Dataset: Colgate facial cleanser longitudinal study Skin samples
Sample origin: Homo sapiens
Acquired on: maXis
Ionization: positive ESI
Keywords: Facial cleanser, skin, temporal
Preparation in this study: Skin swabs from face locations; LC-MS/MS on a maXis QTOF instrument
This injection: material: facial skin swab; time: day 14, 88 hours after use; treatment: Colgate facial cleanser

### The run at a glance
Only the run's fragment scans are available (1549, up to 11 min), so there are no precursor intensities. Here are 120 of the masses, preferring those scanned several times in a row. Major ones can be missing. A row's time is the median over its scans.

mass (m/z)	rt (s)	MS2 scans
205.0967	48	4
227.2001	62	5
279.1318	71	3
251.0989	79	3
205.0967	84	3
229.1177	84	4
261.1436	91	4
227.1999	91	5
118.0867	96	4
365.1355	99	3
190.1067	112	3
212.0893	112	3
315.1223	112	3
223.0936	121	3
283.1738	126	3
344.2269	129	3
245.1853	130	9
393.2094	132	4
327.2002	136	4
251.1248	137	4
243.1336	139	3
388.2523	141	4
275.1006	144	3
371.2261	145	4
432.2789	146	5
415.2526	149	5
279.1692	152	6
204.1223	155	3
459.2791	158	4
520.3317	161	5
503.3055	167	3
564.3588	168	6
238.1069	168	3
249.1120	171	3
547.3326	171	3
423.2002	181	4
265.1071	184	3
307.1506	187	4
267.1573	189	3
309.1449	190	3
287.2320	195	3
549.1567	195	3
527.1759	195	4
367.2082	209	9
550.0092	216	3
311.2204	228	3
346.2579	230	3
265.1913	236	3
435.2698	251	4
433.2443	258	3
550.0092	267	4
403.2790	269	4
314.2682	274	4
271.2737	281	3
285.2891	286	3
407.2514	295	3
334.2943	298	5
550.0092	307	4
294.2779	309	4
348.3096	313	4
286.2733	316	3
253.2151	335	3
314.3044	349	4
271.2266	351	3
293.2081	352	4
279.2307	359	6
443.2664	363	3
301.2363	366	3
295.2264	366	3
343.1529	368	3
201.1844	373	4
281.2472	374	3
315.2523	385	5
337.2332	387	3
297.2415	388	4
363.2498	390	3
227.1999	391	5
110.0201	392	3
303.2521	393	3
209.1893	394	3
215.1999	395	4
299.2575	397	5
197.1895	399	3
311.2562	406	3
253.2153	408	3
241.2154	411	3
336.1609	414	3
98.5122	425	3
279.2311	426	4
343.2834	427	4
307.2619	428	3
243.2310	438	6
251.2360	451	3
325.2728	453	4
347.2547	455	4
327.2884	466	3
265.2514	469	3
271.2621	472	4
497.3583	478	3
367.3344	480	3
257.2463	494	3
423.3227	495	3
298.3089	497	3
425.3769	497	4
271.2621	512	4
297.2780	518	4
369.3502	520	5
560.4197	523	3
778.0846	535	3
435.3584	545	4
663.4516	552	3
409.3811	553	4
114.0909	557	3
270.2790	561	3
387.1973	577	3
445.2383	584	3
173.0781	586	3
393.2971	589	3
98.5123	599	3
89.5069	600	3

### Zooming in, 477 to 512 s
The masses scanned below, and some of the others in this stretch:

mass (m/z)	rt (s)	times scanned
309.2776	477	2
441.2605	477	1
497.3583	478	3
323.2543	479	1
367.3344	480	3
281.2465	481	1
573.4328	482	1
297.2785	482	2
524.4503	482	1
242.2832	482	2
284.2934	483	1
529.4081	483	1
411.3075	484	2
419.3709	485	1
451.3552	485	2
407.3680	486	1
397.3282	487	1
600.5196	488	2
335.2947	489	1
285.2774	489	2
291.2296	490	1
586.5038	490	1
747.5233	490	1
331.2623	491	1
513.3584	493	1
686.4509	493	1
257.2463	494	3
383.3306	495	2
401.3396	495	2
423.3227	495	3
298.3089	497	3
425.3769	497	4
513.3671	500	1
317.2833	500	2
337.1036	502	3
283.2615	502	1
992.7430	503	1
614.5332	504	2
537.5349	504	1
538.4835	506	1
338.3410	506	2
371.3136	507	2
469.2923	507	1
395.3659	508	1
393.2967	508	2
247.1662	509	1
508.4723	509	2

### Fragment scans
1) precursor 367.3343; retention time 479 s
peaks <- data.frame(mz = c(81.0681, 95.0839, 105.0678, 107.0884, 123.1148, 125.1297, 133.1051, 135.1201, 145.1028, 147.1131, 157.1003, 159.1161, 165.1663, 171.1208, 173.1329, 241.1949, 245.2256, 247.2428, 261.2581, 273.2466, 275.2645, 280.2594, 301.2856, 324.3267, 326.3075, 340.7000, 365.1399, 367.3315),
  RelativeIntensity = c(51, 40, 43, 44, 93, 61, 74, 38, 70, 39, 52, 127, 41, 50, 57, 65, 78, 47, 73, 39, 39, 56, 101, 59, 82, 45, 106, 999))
Composition C27H43+; not identified further. A better scan would help confirm this.

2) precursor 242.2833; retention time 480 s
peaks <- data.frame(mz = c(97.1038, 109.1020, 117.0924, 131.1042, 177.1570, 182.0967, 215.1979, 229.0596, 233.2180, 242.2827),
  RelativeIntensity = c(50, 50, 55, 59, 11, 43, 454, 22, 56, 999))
Composition C16H36N+; not identified further. A better scan would help confirm this.

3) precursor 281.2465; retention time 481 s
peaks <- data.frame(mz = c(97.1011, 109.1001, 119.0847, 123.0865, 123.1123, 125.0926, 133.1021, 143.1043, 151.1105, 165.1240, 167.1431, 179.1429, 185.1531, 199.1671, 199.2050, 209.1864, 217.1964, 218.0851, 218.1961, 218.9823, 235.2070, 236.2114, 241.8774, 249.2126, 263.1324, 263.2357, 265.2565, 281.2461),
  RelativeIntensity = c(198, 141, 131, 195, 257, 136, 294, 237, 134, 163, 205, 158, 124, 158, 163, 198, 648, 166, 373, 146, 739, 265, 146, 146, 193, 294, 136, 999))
Composition C18H33O2+; not identified further.

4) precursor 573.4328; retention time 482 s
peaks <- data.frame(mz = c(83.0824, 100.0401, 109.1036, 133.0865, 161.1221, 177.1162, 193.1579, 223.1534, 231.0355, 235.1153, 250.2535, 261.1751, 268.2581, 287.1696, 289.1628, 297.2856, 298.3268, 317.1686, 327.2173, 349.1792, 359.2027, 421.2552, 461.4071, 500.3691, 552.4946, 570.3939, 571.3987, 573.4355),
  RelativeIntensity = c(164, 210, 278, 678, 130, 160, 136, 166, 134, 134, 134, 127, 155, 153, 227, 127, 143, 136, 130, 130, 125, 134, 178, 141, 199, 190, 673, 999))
Tentative composition C30H62NaO8+. This ion alone may not settle the call.

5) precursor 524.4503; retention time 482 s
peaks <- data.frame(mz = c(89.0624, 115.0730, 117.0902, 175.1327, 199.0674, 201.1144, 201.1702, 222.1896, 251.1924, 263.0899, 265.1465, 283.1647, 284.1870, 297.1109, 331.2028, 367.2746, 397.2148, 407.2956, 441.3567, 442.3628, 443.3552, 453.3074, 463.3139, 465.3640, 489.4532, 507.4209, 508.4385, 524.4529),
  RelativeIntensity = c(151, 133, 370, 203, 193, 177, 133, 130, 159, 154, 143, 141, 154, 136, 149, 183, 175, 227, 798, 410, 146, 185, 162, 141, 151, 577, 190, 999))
Composition C28H62NO7+; not identified further. A better scan would help confirm this.

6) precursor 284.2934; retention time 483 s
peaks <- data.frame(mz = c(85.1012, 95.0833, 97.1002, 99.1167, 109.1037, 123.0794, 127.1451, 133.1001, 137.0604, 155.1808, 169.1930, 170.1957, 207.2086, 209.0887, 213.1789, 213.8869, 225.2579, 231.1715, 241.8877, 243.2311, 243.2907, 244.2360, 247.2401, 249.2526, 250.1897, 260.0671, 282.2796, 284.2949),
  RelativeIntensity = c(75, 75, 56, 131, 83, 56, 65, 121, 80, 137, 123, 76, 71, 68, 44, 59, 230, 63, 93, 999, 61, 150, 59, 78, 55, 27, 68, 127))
Tentative composition C18H38NO+. Some main peaks are unassigned, so the spectrum may be mixed.

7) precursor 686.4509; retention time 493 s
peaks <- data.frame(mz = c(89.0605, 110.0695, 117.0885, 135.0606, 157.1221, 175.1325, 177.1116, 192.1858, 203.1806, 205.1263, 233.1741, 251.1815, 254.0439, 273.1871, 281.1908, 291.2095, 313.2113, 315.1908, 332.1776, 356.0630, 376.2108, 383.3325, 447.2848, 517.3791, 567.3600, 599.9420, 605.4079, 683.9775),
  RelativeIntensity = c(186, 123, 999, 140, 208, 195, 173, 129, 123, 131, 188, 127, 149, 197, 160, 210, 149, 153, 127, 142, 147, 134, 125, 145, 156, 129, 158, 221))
By mass alone: 89.0605 C4H9O2+. Possible markers: 89.0605 (polyethylene glycol unit).

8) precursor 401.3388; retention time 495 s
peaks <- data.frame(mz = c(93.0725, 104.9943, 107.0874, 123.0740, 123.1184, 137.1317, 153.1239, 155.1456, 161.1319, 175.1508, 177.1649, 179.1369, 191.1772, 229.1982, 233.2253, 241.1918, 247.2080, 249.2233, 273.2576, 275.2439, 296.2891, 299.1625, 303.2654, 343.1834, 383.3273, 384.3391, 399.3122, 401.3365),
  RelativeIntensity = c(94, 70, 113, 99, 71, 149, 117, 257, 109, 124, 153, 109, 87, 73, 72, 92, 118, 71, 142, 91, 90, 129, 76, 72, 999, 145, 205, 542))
Tentative composition C27H45O2+. Estimated probability 0.87.
Candidates for C27H44O2 [M+H]+, with the chance of each:
alfacalcidol, C=C1C(=CC=C2CCCC3(C)C2CCC3C(C)CCCC(C)C)CC(O)CC1O 32%
CC(CO)CCCC(C)C1CCC2C3=CCC4CC(=O)CCC4(C)C3CCC21C 4%
other 64%
Peaks:
137.1317 = C10H17+
161.1319 = C12H17+
191.1772 = C14H23+
233.2253 = C17H29+ (loss of C10H16O2)
273.2576 = C20H33+ (loss of C7H12O2)
303.2654 = C21H35O+ (loss of C6H10O)
383.3273 = C27H43O+ (loss of H2O)
401.3365 = precursor

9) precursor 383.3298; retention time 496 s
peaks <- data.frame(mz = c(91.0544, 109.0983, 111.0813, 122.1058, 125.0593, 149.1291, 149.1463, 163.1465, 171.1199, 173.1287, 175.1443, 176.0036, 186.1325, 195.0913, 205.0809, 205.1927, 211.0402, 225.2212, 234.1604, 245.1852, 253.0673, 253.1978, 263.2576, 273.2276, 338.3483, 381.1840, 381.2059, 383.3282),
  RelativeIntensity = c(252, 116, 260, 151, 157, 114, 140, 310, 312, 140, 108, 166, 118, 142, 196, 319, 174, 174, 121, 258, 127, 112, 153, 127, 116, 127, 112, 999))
Tentative composition C27H43O+. Some main peaks are unassigned, so the spectrum may be mixed.

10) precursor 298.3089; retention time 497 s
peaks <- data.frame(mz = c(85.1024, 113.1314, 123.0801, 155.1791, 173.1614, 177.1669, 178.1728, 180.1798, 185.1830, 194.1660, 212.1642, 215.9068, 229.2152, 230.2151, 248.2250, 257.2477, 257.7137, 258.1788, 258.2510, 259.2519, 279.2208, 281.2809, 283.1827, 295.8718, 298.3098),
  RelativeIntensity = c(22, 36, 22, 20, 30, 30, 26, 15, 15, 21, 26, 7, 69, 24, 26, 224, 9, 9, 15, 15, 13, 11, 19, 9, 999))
Tentative composition C19H40NO+.

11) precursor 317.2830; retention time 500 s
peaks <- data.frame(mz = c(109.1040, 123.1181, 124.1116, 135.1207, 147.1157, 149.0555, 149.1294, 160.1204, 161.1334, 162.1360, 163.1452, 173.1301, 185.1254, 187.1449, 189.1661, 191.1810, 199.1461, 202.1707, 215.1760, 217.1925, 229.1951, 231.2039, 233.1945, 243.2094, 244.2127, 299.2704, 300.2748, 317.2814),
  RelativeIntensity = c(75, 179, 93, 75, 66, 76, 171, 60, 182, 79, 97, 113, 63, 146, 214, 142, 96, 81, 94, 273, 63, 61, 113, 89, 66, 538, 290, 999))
Composition C22H37O+; not identified further.

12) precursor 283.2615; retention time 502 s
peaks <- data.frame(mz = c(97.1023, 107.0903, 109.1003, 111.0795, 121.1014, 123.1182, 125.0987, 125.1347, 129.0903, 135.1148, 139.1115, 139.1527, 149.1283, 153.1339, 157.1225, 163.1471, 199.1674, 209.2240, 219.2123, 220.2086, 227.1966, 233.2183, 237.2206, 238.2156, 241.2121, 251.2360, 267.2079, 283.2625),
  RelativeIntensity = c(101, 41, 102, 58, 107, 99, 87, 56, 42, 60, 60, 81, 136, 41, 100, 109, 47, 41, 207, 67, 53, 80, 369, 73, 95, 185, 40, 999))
Composition C18H35O2+; not identified further.

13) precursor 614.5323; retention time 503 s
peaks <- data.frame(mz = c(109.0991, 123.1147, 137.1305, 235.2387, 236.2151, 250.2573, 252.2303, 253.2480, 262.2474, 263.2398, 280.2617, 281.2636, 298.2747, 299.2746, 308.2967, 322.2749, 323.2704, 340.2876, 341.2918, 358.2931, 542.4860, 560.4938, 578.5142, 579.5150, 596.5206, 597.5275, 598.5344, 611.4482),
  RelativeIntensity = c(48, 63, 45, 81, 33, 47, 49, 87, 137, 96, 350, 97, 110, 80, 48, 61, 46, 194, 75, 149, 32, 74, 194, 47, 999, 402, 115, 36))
Tentatively the lipid Cer 36:1;O5 (C36H71NO6, [M+H]+). Estimated probability 0.58.
Peaks:
252.2303 = C16H30NO+
280.2617 = C18H34NO+
298.2747 = C18H36NO2+
299.2746 = C22H35+
322.2749 = C20H36NO2+
323.2704 = C24H35+
358.2931 = C20H40NO4+
578.5142 = C36H68NO4+ (loss of 2 H2O)
596.5206 = C36H70NO5+ (loss of H2O)

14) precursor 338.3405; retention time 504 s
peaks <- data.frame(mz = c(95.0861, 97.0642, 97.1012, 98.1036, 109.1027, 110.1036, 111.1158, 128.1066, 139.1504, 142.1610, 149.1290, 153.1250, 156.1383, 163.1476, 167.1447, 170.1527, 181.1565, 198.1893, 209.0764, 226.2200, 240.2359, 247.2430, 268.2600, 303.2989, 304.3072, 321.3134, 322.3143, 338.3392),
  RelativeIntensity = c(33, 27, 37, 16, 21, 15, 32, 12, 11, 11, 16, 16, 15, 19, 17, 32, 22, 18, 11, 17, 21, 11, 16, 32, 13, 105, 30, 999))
Probably FA 22:1 amide, C22H43NO, as [M+H]+. Estimated probability 0.90.
Peaks:
95.0861 = C7H11+
97.0642 = C6H9O+
97.1012 = C7H13+
111.1158 = C8H15+
128.1066 = C7H14NO+
156.1383 = C9H18NO+ (loss of C13H26)
163.1476 = C12H19+
170.1527 = C10H20NO+ (loss of C12H24)
181.1565 = C12H21O+ (loss of C10H23N)
321.3134 = C22H41O+ (loss of NH3)
338.3392 = precursor

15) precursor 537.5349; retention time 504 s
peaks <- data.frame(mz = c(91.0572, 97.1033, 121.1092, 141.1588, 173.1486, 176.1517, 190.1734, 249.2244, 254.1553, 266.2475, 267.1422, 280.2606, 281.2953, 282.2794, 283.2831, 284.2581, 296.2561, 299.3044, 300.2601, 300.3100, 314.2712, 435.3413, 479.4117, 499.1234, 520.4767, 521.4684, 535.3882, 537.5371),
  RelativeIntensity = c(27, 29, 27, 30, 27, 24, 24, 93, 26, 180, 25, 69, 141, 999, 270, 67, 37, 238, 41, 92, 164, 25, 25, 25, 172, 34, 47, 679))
[M+H]+ of C34H68N2O2; a weak lead is N-[2-(hexadecanoylamino)ethyl]hexadecanamide, CCCCCCCCCCCCCCCC(=O)NCCNC(=O)CCCCCCCCCCCCCCC or something close to it. Estimated probability 0.61. Likely class: Fatty Acyls.
Peaks:
266.2475 = C17H32NO+
280.2606 = C18H34NO+
281.2953 = C18H37N2+
282.2794 = C18H36NO+
284.2581 = C17H34NO2+
299.3044 = C18H39N2O+
537.5371 = precursor

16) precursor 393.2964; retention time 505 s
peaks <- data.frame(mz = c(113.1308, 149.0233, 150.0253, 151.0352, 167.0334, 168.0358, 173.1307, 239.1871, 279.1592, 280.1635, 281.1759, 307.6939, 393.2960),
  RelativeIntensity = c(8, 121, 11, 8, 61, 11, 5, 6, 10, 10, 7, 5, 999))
Tentative composition C24H41O4+. A better scan would help confirm this. Estimated probability 0.86.
Candidates for C24H40O4 [M+H]+, with the chance of each:
Hyodeoxycholic acid, CC(CCC(=O)O)C1CCC2C3CC(O)C4CC(O)CCC4(C)C3CCC12C 15%
ChenoDeoxyCholic acid, CC(CCC(=O)O)C1CCC2C3C(O)CC4CC(O)CCC4(C)C3CCC12C 3%
other 82%
Peaks:
113.1308 = C8H17+
149.0233 = C8H5O3+
167.0334 = C8H7O4+
173.1307 = C13H17+
279.1592 = C16H23O4+ (loss of C8H18)
281.1759 = C16H25O4+ (loss of C8H16)
393.2960 = precursor

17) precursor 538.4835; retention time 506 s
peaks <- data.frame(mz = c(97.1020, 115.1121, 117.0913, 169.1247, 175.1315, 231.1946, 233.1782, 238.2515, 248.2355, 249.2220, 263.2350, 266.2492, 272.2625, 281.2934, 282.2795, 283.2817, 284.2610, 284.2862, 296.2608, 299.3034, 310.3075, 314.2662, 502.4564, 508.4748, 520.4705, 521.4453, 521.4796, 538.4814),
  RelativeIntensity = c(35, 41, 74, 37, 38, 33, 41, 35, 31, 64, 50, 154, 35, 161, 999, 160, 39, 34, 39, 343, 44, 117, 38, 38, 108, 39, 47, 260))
Tentative composition C33H64NO4+. A better scan would help confirm this. Estimated probability 0.81.
Peaks:
115.1121 = C7H15O+
117.0913 = C6H13O2+
249.2220 = C17H29O+
263.2350 = C18H31O+
282.2795 = C18H36NO+
310.3075 = C20H40NO+
314.2662 = C18H36NO3+
520.4705 = C33H62NO3+ (loss of H2O)
538.4814 = precursor

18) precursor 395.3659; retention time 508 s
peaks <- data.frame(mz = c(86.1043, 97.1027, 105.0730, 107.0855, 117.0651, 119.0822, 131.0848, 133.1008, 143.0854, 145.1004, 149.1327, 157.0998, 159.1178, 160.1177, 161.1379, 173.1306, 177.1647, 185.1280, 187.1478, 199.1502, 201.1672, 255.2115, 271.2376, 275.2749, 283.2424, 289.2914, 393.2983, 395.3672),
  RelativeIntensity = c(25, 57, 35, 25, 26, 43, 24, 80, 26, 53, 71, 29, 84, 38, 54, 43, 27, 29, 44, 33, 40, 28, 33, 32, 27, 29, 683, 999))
Composition C29H47+; not identified further. A better scan would help confirm this.

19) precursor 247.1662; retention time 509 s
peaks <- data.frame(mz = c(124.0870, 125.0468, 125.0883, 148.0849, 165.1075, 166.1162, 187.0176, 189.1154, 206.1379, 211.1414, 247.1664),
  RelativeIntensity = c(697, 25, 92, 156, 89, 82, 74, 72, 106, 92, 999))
Composition C12H19N6+; not identified further. A better scan would help confirm this. Estimated probability 0.96.
Peaks:
124.0870 = C6H10N3+ (loss of C6H9N3)
206.1379 = C10H16N5+ (loss of C2H3N)
247.1664 = precursor

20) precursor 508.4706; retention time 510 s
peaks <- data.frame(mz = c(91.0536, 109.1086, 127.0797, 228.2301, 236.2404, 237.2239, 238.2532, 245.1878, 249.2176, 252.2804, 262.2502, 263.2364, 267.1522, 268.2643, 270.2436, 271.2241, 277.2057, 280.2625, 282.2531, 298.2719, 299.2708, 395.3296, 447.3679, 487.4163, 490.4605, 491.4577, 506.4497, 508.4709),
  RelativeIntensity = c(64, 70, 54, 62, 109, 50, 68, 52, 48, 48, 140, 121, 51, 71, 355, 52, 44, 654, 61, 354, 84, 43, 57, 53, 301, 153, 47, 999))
C32H62NO3+; most likely C32H61NO3 as [M+H]+. No structure assigned. Estimated probability 0.84.
Peaks:
91.0536 = C7H7+
228.2301 = C14H30NO+
238.2532 = C16H32N+
245.1878 = C17H25O+
262.2502 = C18H32N+
263.2364 = C18H31O+
268.2643 = C17H34NO+
270.2436 = C16H32NO2+
271.2241 = C16H31O3+
280.2625 = C18H34NO+
298.2719 = C18H36NO2+
490.4605 = C32H60NO2+ (loss of H2O)
508.4709 = precursor

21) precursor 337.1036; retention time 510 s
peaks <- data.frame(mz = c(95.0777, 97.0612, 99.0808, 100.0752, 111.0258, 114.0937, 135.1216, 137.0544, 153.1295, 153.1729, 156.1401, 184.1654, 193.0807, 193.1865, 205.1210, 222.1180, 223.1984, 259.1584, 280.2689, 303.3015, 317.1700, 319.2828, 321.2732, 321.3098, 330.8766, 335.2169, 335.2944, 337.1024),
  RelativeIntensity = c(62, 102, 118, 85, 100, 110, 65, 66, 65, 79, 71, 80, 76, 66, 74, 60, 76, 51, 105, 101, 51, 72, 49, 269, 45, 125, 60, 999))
Tentative composition C18H18NaO5+. A better scan would help confirm this.

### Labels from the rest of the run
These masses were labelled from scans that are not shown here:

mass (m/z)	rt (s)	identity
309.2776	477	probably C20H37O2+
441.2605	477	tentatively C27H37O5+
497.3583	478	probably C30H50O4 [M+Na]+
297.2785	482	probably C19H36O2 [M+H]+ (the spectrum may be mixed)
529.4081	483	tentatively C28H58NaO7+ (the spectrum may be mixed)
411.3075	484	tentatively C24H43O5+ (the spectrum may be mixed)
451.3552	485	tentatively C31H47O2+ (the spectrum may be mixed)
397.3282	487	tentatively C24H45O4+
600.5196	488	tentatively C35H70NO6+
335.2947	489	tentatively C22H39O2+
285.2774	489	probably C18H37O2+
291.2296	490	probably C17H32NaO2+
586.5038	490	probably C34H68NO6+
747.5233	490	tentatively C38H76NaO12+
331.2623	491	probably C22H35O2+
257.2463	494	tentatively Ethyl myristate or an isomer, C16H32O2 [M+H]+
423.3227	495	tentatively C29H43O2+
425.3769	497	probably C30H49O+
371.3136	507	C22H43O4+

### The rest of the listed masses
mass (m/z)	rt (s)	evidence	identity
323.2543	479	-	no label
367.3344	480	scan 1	probably C27H43+
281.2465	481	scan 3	probably C18H33O2+
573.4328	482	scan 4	tentatively C30H62NaO8+
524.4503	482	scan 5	probably C28H62NO7+
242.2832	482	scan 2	probably C16H36N+
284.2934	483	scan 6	tentatively C18H38NO+ (the spectrum may be mixed)
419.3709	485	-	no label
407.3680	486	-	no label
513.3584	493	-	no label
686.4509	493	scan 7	no label
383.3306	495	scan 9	tentatively C27H43O+ (the spectrum may be mixed)
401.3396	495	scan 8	tentatively C27H45O2+
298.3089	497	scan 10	tentatively C19H40NO+
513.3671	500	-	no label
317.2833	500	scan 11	probably C22H37O+
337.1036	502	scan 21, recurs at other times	tentatively C18H18NaO5+ (perhaps background, or a peak's tail)
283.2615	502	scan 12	probably C18H35O2+
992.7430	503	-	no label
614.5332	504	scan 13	tentatively Cer 36:1;O5, C36H71NO6 [M+H]+
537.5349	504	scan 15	tentatively N-[2-(hexadecanoylamino)ethyl]hexadecanamide or an isomer, C34H68N2O2 [M+H]+, usually a lab contaminant
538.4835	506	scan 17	tentatively C33H64NO4+
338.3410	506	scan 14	likely FA 22:1 amide, C22H43NO [M+H]+, usually a lab contaminant
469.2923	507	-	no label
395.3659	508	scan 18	probably C29H47+
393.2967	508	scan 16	tentatively C24H41O4+
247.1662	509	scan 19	probably C12H19N6+
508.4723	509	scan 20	probably C32H61NO3 [M+H]+